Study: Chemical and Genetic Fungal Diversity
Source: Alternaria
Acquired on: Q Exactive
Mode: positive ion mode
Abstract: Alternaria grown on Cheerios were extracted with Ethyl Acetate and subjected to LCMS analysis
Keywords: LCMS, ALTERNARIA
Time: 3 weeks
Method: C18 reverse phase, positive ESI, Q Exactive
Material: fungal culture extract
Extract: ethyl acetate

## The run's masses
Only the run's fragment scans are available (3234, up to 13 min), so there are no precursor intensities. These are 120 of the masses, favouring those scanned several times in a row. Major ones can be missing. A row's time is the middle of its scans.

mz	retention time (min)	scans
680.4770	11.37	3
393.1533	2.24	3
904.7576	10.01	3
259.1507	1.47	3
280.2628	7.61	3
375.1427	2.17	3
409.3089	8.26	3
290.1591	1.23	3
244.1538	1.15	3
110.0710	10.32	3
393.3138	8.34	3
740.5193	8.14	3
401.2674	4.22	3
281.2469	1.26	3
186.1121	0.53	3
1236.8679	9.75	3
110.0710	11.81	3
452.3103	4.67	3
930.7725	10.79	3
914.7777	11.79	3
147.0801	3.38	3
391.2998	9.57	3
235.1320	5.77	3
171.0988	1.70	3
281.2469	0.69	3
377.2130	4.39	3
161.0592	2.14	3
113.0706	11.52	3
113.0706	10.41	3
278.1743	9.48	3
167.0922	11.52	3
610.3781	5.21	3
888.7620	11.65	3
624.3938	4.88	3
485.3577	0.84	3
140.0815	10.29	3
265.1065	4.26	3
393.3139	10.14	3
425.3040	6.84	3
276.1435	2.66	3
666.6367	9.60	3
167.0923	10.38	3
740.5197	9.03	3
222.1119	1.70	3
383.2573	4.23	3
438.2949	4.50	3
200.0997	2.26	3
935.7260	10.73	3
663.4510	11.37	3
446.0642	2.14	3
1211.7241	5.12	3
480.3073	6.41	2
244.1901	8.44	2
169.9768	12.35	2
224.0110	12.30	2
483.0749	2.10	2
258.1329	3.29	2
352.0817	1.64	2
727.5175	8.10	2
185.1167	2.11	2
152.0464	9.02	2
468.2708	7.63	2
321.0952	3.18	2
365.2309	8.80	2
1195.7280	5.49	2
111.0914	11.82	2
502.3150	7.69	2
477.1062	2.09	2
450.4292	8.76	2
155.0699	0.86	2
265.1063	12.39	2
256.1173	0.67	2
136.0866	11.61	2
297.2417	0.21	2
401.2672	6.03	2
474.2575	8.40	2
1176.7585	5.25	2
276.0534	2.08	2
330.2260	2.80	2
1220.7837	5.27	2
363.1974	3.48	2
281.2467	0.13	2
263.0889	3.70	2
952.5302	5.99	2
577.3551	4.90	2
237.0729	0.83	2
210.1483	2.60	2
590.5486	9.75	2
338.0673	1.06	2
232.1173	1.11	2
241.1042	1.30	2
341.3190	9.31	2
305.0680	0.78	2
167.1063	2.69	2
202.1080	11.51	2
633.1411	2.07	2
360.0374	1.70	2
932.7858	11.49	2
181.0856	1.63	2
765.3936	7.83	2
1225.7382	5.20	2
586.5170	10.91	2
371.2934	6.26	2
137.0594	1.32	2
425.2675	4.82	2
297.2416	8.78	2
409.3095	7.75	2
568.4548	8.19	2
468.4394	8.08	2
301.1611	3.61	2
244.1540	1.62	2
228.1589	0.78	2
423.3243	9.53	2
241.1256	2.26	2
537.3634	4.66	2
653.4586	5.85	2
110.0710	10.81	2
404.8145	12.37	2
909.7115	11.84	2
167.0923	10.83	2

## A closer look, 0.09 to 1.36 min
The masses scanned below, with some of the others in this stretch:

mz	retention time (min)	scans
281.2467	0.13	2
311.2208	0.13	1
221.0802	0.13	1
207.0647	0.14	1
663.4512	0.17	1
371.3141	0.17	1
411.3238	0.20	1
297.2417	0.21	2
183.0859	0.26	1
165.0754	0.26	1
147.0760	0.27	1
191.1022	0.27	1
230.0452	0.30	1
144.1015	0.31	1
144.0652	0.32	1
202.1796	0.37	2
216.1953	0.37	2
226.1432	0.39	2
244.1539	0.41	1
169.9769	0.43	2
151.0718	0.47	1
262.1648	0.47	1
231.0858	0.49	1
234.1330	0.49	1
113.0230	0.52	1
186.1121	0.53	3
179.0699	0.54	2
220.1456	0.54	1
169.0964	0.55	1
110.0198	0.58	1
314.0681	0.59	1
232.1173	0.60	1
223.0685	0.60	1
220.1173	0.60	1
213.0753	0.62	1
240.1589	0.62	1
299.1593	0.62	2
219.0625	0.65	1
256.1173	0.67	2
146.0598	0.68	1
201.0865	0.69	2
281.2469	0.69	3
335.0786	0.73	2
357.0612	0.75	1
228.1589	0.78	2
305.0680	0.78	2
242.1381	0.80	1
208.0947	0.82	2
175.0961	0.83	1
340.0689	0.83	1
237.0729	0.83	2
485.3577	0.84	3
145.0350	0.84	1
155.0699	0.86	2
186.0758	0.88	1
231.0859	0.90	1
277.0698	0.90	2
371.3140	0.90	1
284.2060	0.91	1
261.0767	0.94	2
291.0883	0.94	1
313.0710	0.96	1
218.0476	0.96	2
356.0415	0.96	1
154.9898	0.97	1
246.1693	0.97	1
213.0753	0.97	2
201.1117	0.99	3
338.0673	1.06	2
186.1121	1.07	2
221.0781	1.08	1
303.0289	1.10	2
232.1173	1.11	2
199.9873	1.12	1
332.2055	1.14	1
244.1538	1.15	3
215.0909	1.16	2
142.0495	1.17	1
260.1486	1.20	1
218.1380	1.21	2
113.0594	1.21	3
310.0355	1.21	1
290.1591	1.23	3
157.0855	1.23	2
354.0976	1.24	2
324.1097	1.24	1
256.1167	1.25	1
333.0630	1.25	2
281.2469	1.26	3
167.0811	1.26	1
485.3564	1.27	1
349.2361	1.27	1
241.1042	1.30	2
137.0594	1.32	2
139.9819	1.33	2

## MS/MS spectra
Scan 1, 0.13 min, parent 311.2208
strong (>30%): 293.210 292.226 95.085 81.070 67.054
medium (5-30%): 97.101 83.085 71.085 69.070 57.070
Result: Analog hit: 8-hydroxy-8-(3-octyloxiran-2-yl)octanoic acid | CCCCCCCCC1OC1C(O)CCCCCCC(=O)O | [M+H-H2O]+ | delta +13.9793 | +O -H2. (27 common, 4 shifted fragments) Ion formula C18H31O4+. Most simply CH2 oxidized to a carbonyl, position undetermined. The link is tentative.
Peak formulas, by exact mass:
57.070 C4H9+
67.054 C5H7+
69.070 C5H9+
71.085 C5H11+
81.070 C6H9+
83.085 C6H11+
95.085 C7H11+
97.101 C7H13+
293.210 C18H29O3+

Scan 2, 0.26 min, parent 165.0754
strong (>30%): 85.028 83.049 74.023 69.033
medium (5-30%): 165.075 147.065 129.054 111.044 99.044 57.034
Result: The ion is C6H13O5+. Estimated probability 1.00.
Peak formulas, by exact mass:
57.034 C3H5O+
69.033 C4H5O+
83.049 C5H7O+
85.028 C4H5O2+
99.044 C5H7O2+
111.044 C6H7O2+
129.054 C6H9O3+
147.065 C6H11O4+
165.075 precursor
Structure candidates, most likely first:
Mannitol, OCC(O)C(O)C(O)C(O)CO as [M+H-H2O]+, p=0.09
1,5-anhydro-glucitol, OCC1OCC(O)C(O)C1O as [M+H]+, p=0.09
2-[(1R)-1,2-dihydroxyethyl]oxolane-3,4-diol, OCC(O)C1OCC(O)C1O as [M+H]+, p=0.07
3,4,5-trihydroxy-2-(hydroxymethyl)pentanal, O=CC(CO)C(O)C(O)CO as [M+H]+, p=0.05
none of these, p=0.70

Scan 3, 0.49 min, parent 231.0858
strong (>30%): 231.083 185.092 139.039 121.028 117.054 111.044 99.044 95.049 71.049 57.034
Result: The ion is C10H15O6+. Estimated probability 0.92.
Peak formulas, by exact mass:
57.034 C3H5O+
71.049 C4H7O+
95.049 C6H7O+
99.044 C5H7O2+
111.044 C6H7O2+
117.054 C5H9O3+
121.028 C7H5O2+
139.039 C7H7O3+

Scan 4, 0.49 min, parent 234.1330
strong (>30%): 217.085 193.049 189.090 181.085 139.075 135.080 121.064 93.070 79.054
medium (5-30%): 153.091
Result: Likely formula C10H16O5 ([M+NH4]+, ion C10H20NO5+). Estimated probability 0.99.
Peak formulas, by exact mass:
79.054 C6H7+
93.070 C7H9+
121.064 C8H9O+
135.080 C9H11O+
139.075 C8H11O2+
153.091 C9H13O2+
181.085 C10H13O3+

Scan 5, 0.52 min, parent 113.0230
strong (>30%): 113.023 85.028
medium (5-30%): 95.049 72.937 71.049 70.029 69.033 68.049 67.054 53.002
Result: Likely formula C5H4O3 ([M+H]+, ion C5H5O3+). Estimated probability 0.72.
Peak formulas, by exact mass:
53.002 C3HO+
69.033 C4H5O+
85.028 C4H5O2+
113.023 precursor
Structure candidates for C5H4O3 [M+H]+, most likely first:
Citraconic anhydride, CC1=CC(=O)OC1=O, p=0.04
2,7-dioxabicyclo[4.1.0]hept-4-en-3-one, O=C1C=CC2OC2O1, p=0.04
5-hydroxyfuran-2-carbaldehyde, O=Cc1ccc(O)o1, p=0.03
none of these, p=0.89

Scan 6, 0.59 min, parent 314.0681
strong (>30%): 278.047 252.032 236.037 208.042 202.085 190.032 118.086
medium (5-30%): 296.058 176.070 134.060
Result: Likely formula C13H15NO6S ([M+H]+, ion C13H16NO6S+). Estimated probability 0.84.
Peak formulas, by exact mass:
118.086 C5H12NO2+
134.060 C8H8NO+
176.070 C10H10NO2+
190.032 C10H8NOS+
202.085 C12H12NO2+
208.042 C10H10NO2S+
236.037 C11H10NO3S+
252.032 C11H10NO4S+
278.047 C13H12NO4S+
296.058 C13H14NO5S+

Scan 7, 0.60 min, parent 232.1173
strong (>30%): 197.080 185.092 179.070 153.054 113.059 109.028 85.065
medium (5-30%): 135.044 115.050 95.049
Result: The ion is C10H18NO5+. Estimated probability 1.00.
Peak formulas, by exact mass:
85.065 C5H9O+
95.049 C6H7O+
109.028 C6H5O2+
113.059 C6H9O2+
135.044 C8H7O2+
153.054 C8H9O3+
179.070 C10H11O3+
197.080 C10H13O4+

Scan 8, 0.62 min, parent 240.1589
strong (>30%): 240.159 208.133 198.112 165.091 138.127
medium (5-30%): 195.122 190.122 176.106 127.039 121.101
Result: The ion is C13H22NO3+. Estimated probability 0.99.
Peak formulas, by exact mass:
121.101 C9H13+
127.039 C6H7O3+
138.127 C9H16N+
165.091 C10H13O2+
176.106 C11H14NO+
190.122 C12H16NO+
198.112 C10H16NO3+
208.133 C12H18NO2+
240.159 precursor

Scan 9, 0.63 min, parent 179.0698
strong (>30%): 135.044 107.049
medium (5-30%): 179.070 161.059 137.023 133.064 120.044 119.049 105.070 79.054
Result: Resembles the [M+H-H2O]+ spectrum of Vanylglycol (COc1cc(C(O)CO)ccc1O, m/z 167.0703); the precursor differs by +C. (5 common, 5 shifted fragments) That gives C10H11O3+. The link is tentative.
Peak formulas, by exact mass:
79.054 C6H7+
107.049 C7H7O+
119.049 C8H7O+
133.064 C9H9O+
135.044 C8H7O2+
161.059 C10H9O2+
179.070 precursor

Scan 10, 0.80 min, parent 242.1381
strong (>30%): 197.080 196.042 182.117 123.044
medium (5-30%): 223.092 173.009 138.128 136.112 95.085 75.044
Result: The ion is C12H20NO4+. Estimated probability 0.96.
Peak formulas, by exact mass:
75.044 C3H7O2+
95.085 C7H11+
123.044 C7H7O2+
136.112 C9H14N+
138.128 C9H16N+
182.117 C10H16NO2+
197.080 C10H13O4+

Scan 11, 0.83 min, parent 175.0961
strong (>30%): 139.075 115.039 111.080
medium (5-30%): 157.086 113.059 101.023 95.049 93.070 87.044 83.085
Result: The ion is C8H15O4+. Estimated probability 1.00.
Peak formulas, by exact mass:
83.085 C6H11+
87.044 C4H7O2+
93.070 C7H9+
95.049 C6H7O+
101.023 C4H5O3+
111.080 C7H11O+
113.059 C6H9O2+
115.039 C5H7O3+
139.075 C8H11O2+
157.086 C8H13O3+

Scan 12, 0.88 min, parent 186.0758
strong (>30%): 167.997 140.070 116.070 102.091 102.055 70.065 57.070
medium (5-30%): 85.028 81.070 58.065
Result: The ion is C8H12NO4+. Estimated probability 1.00.
Peak formulas, by exact mass:
57.070 C4H9+
58.065 C3H8N+
70.065 C4H8N+
81.070 C6H9+
85.028 C4H5O2+
102.055 C4H8NO2+
102.091 C5H12NO+
116.070 C5H10NO2+
140.070 C7H10NO2+

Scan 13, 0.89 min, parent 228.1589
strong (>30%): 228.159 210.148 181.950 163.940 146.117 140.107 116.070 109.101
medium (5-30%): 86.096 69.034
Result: Likely formula C12H21NO3 ([M+H]+, ion C12H22NO3+). Estimated probability 0.78.
Peak formulas, by exact mass:
69.034 C4H5O+
86.096 C5H12N+
109.101 C8H13+
116.070 C5H10NO2+
140.107 C8H14NO+
146.117 C7H16NO2+
210.148 C12H20NO2+
228.159 precursor

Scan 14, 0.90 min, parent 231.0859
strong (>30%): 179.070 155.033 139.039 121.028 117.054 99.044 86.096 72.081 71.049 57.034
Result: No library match. No confident formula. Neutral losses: C5H8O4 to 99.044. By mass alone: 155.033 C7H7O4+, 139.039 C7H7O3+, 117.054 C5H9O3+, 99.044 C5H7O2+, 72.081 C4H10N+, 71.049 C4H7O+, 57.034 C3H5O+.

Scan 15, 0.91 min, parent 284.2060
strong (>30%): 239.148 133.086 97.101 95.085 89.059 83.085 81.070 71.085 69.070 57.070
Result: Likely formula C12H26O6 ([M+NH4]+, ion C12H30NO6+). Estimated probability 0.86.
Peak formulas, by exact mass:
57.070 C4H9+
69.070 C5H9+
71.085 C5H11+
81.070 C6H9+
83.085 C6H11+
89.059 C4H9O2+
95.085 C7H11+
97.101 C7H13+
133.086 C6H13O3+
239.148 C10H23O6+
Structure candidates for C12H26O6 [M+NH4]+, most likely first:
3,6,9,12,15-Pentaoxaheptadecan-1-ol, CCOCCOCCOCCOCCOCCO, p=0.11
none of these, p=0.89

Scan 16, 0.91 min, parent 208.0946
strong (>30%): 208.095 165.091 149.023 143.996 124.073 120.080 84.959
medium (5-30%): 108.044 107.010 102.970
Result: Ion formula probably C9H15NNaO3+. The call may need more than this one scan.

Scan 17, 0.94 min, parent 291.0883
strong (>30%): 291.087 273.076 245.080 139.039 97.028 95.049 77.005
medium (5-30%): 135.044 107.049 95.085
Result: Likely formula C12H18O6S ([M+H]+, ion C12H19O6S+). Estimated probability 0.76.
Peak formulas, by exact mass:
77.005 C2H5OS+
95.049 C6H7O+
95.085 C7H11+
97.028 C5H5O2+
107.049 C7H7O+
135.044 C8H7O2+
139.039 C7H7O3+
291.087 precursor

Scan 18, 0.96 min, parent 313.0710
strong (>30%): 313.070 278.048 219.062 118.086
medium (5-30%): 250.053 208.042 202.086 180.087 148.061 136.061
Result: Appears at about the same time as scan 17, and the two masses fit one molecule, C12H18O6S, as [M+H]+ there and [M+Na]+ here. That would make the ion C12H18NaO6S+.

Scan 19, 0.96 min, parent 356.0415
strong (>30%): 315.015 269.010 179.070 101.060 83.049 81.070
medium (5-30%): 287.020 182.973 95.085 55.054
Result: Likely metal adduct ion. Estimated probability 0.53.

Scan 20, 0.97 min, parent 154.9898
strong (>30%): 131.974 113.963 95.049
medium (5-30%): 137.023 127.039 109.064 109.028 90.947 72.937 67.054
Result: Probably not a sample metabolite as such: iron adduct ion, FeC4H7N2O+. A better scan would help confirm this. Estimated probability 0.91.

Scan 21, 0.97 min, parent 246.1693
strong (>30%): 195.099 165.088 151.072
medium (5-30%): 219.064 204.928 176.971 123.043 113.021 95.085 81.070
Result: The ion is C12H24NO4+. A better scan would help confirm this.

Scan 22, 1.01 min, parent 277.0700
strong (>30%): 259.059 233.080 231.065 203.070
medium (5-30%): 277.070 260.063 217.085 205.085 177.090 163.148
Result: Likely formula C14H12O6 ([M+H]+, ion C14H13O6+). Estimated probability 0.95.
Peak formulas, by exact mass:
177.090 C11H13O2+
203.070 C12H11O3+
205.085 C12H13O3+
231.065 C13H11O4+
233.080 C13H13O4+
259.059 C14H11O5+
277.070 precursor

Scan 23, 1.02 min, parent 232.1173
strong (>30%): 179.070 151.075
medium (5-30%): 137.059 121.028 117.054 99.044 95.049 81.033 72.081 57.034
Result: Likely formula C10H14O5 ([M+NH4]+, ion C10H18NO5+). Estimated probability 0.94.
Peak formulas, by exact mass:
81.033 C5H5O+
95.049 C6H7O+
99.044 C5H7O2+
117.054 C5H9O3+
121.028 C7H5O2+
137.059 C8H9O2+
151.075 C9H11O2+
179.070 C10H11O3+

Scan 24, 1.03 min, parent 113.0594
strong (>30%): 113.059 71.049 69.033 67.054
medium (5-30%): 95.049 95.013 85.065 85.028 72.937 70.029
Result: The ion is C6H9O2+. Estimated probability 1.00.
Peak formulas, by exact mass:
67.054 C5H7+
69.033 C4H5O+
71.049 C4H7O+
85.028 C4H5O2+
85.065 C5H9O+
95.049 C6H7O+
113.059 precursor
Structure candidates for C6H10O3 [M+H-H2O]+, most likely first:
(Hydroxyethyl)methacrylate, C=C(C)C(=O)OCCO, p=0.14
none of these, p=0.86

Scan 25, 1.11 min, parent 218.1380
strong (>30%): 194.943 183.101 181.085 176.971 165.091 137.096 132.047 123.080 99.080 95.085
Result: The ion is C10H20NO4+. Estimated probability 0.98.
Peak formulas, by exact mass:
95.085 C7H11+
99.080 C6H11O+
123.080 C8H11O+
137.096 C9H13O+
165.091 C10H13O2+
183.101 C10H15O3+

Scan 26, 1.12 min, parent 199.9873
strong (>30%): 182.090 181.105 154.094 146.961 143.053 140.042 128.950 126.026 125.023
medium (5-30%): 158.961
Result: Probably not a sample metabolite as such: iron adduct ion, FeC5H8N2O3+. A better scan would help confirm this. Estimated probability 0.92.

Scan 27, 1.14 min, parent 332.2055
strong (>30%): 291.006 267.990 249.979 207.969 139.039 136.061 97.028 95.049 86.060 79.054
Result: Ion formula probably C16H30NO6+. A better scan would help confirm this. Estimated probability 0.76.
Peak formulas, by exact mass:
79.054 C6H7+
95.049 C6H7O+
97.028 C5H5O2+
139.039 C7H7O3+

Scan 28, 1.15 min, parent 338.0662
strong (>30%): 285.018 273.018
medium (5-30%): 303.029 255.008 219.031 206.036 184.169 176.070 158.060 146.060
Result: Likely formula C12H14Cl2N2O4 ([M+NH4]+, ion C12H18Cl2N3O4+). Estimated probability 0.86. Class: Benzene and substituted derivatives.
Peak formulas, by exact mass:
146.060 C9H8NO+
158.060 C10H8NO+
176.070 C10H10NO2+
206.036 C11H9ClNO+
219.031 C11H8ClN2O+
255.008 C11H9Cl2N2O+
273.018 C11H11Cl2N2O2+
285.018 C12H11Cl2N2O2+
303.029 C12H13Cl2N2O3+
Structure candidates for C12H14Cl2N2O4 [M+NH4]+, most likely first:
NC(=O)c1ccc(C(O)C(CO)NC(=O)C(Cl)Cl)cc1, p=0.18
O=CNc1ccc(C(O)C(CO)NC(=O)C(Cl)Cl)cc1 (in silico), p=0.12
none of these, p=0.70

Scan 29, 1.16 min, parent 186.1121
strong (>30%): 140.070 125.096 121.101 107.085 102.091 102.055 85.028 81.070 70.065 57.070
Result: Likely formula C9H15NO3 ([M+H]+, ion C9H16NO3+). Estimated probability 0.85.
Peak formulas, by exact mass:
57.070 C4H9+
70.065 C4H8N+
81.070 C6H9+
85.028 C4H5O2+
102.055 C4H8NO2+
102.091 C5H12NO+
107.085 C8H11+
125.096 C8H13O+
140.070 C7H10NO2+

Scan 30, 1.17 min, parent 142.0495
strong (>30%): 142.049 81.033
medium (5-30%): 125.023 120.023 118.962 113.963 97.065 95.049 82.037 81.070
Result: The ion is C6H8NO3+. A better scan would help confirm this.

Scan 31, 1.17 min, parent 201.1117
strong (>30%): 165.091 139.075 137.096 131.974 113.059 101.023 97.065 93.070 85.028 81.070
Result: The ion is C10H17O4+. Estimated probability 0.99.
Peak formulas, by exact mass:
81.070 C6H9+
85.028 C4H5O2+
93.070 C7H9+
97.065 C6H9O+
101.023 C4H5O3+
113.059 C6H9O2+
137.096 C9H13O+
139.075 C8H11O2+
165.091 C10H13O2+

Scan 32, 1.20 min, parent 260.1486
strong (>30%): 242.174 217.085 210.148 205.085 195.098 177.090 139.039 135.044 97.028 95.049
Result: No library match. No confident formula. By mass alone: 97.028 C5H5O2+, 95.049 C6H7O+.

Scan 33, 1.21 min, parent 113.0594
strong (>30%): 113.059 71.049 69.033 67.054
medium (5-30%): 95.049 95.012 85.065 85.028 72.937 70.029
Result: The ion is C6H9O2+. Estimated probability 1.00.
Peak formulas, by exact mass:
67.054 C5H7+
69.033 C4H5O+
71.049 C4H7O+
85.028 C4H5O2+
85.065 C5H9O+
95.049 C6H7O+
113.059 precursor

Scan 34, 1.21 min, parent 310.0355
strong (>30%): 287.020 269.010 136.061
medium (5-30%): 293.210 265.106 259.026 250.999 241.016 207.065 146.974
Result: Probably not a sample metabolite as such: iron adduct ion, FeC12H16NO5+. A better scan would help confirm this. Estimated probability 0.72.

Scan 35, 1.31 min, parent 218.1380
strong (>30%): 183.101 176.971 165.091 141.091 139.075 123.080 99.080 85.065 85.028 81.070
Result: Likely formula C10H16O4 ([M+NH4]+, ion C10H20NO4+). Estimated probability 0.99.
Peak formulas, by exact mass:
81.070 C6H9+
85.028 C4H5O2+
85.065 C5H9O+
99.080 C6H11O+
123.080 C8H11O+
139.075 C8H11O2+
141.091 C8H13O2+
165.091 C10H13O2+
183.101 C10H15O3+

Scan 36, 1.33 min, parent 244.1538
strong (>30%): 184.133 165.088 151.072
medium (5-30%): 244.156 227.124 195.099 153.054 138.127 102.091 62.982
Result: The ion is C12H22NO4+. Estimated probability 0.97. Class: Carboxylic acids and derivatives. A better scan would help confirm this.
Peak formulas, by exact mass:
102.091 C5H12NO+
138.127 C9H16N+
184.133 C10H18NO2+
244.156 precursor

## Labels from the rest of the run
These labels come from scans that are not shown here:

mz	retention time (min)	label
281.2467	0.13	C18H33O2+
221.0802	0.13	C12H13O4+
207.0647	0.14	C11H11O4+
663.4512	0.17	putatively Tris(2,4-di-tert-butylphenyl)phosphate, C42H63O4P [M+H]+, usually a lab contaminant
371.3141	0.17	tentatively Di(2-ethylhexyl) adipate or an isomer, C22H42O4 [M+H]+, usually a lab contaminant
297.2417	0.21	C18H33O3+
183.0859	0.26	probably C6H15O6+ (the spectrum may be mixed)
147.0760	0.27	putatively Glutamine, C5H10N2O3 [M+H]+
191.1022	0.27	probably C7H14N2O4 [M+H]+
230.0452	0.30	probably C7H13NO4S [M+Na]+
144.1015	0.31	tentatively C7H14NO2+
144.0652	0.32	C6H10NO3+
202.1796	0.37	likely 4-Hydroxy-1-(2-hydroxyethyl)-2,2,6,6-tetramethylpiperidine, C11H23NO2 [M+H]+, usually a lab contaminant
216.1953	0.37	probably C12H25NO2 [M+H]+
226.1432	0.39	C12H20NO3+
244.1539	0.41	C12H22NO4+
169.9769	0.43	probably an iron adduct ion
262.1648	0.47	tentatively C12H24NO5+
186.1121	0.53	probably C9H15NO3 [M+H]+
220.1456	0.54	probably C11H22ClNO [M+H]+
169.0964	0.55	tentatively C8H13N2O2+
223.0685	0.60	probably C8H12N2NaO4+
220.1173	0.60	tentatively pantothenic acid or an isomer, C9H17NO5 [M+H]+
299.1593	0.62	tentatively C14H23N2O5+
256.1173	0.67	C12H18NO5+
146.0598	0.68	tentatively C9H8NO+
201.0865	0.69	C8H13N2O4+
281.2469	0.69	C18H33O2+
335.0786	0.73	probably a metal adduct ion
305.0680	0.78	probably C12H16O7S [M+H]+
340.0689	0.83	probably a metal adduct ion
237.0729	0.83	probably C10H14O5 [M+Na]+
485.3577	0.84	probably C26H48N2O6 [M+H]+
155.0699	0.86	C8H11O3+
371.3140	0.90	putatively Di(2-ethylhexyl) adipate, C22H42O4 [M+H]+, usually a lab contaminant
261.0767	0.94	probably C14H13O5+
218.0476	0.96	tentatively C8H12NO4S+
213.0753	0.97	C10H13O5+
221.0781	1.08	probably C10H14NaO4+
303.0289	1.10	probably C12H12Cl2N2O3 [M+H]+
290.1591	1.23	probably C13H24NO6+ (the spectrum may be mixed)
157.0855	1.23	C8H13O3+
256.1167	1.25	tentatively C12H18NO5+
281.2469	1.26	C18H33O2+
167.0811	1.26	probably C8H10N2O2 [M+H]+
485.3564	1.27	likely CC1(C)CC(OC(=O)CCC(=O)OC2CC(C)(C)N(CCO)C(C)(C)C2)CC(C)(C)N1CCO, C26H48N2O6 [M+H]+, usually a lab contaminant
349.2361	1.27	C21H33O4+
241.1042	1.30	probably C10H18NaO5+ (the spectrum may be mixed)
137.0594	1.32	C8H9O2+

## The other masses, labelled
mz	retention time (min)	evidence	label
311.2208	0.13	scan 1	C18H31O4+
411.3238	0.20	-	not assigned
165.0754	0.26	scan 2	C6H13O5+
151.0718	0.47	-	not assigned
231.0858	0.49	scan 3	C10H15O6+
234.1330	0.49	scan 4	probably C10H16O5 [M+NH4]+
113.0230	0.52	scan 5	probably C5H4O3 [M+H]+
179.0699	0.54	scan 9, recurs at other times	C10H11O3+ (perhaps background, or a peak's tail)
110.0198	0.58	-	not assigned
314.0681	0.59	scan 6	probably C13H15NO6S [M+H]+
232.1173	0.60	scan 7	C10H18NO5+
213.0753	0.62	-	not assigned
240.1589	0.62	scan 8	C13H22NO3+
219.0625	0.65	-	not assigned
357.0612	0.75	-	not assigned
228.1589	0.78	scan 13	probably C12H21NO3 [M+H]+
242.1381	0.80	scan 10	C12H20NO4+
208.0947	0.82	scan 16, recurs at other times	tentatively C9H15NNaO3+ (perhaps background, or a peak's tail)
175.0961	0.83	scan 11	C8H15O4+
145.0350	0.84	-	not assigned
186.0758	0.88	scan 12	C8H12NO4+
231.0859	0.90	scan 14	not assigned
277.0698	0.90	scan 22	probably C14H12O6 [M+H]+
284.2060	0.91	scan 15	probably C12H26O6 [M+NH4]+
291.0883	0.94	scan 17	probably C12H18O6S [M+H]+
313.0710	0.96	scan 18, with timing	probably [M+Na]+ of the molecule that gives 291.0883 (C12H18O6S)
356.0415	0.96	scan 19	probably a metal adduct ion
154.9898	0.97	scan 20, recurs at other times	probably an iron adduct ion (perhaps background, or a peak's tail)
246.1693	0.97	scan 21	probably C12H24NO4+
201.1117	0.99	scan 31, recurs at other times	C10H17O4+ (perhaps background, or a peak's tail)
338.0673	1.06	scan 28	probably C12H14Cl2N2O4 [M+NH4]+
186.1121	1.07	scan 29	probably C9H15NO3 [M+H]+
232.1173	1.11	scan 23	probably C10H14O5 [M+NH4]+
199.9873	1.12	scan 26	probably an iron adduct ion
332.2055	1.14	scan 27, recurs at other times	tentatively C16H30NO6+ (perhaps background, or a peak's tail)
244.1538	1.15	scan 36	probably C12H22NO4+
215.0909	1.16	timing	probably [M+H]+ of the molecule that gives 232.1173 (C10H14O5)
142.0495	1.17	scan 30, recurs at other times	probably C6H8NO3+ (perhaps background, or a peak's tail)
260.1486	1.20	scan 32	not assigned
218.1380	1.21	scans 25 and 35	probably C10H16O4 [M+NH4]+
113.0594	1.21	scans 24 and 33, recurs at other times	C6H9O2+ (perhaps background, or a peak's tail)
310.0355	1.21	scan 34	probably an iron adduct ion
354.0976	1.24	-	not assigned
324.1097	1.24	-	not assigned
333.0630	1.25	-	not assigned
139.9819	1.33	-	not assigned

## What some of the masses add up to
- At 0.94 min, 2 masses probably come from one molecule, C12H18O6S: 291.0883 [M+H]+ and 313.0710 [M+Na]+.
- At 1.11 min, 2 masses probably come from one molecule, C10H14O5: 232.1173 [M+NH4]+ and 215.0909 [M+H]+.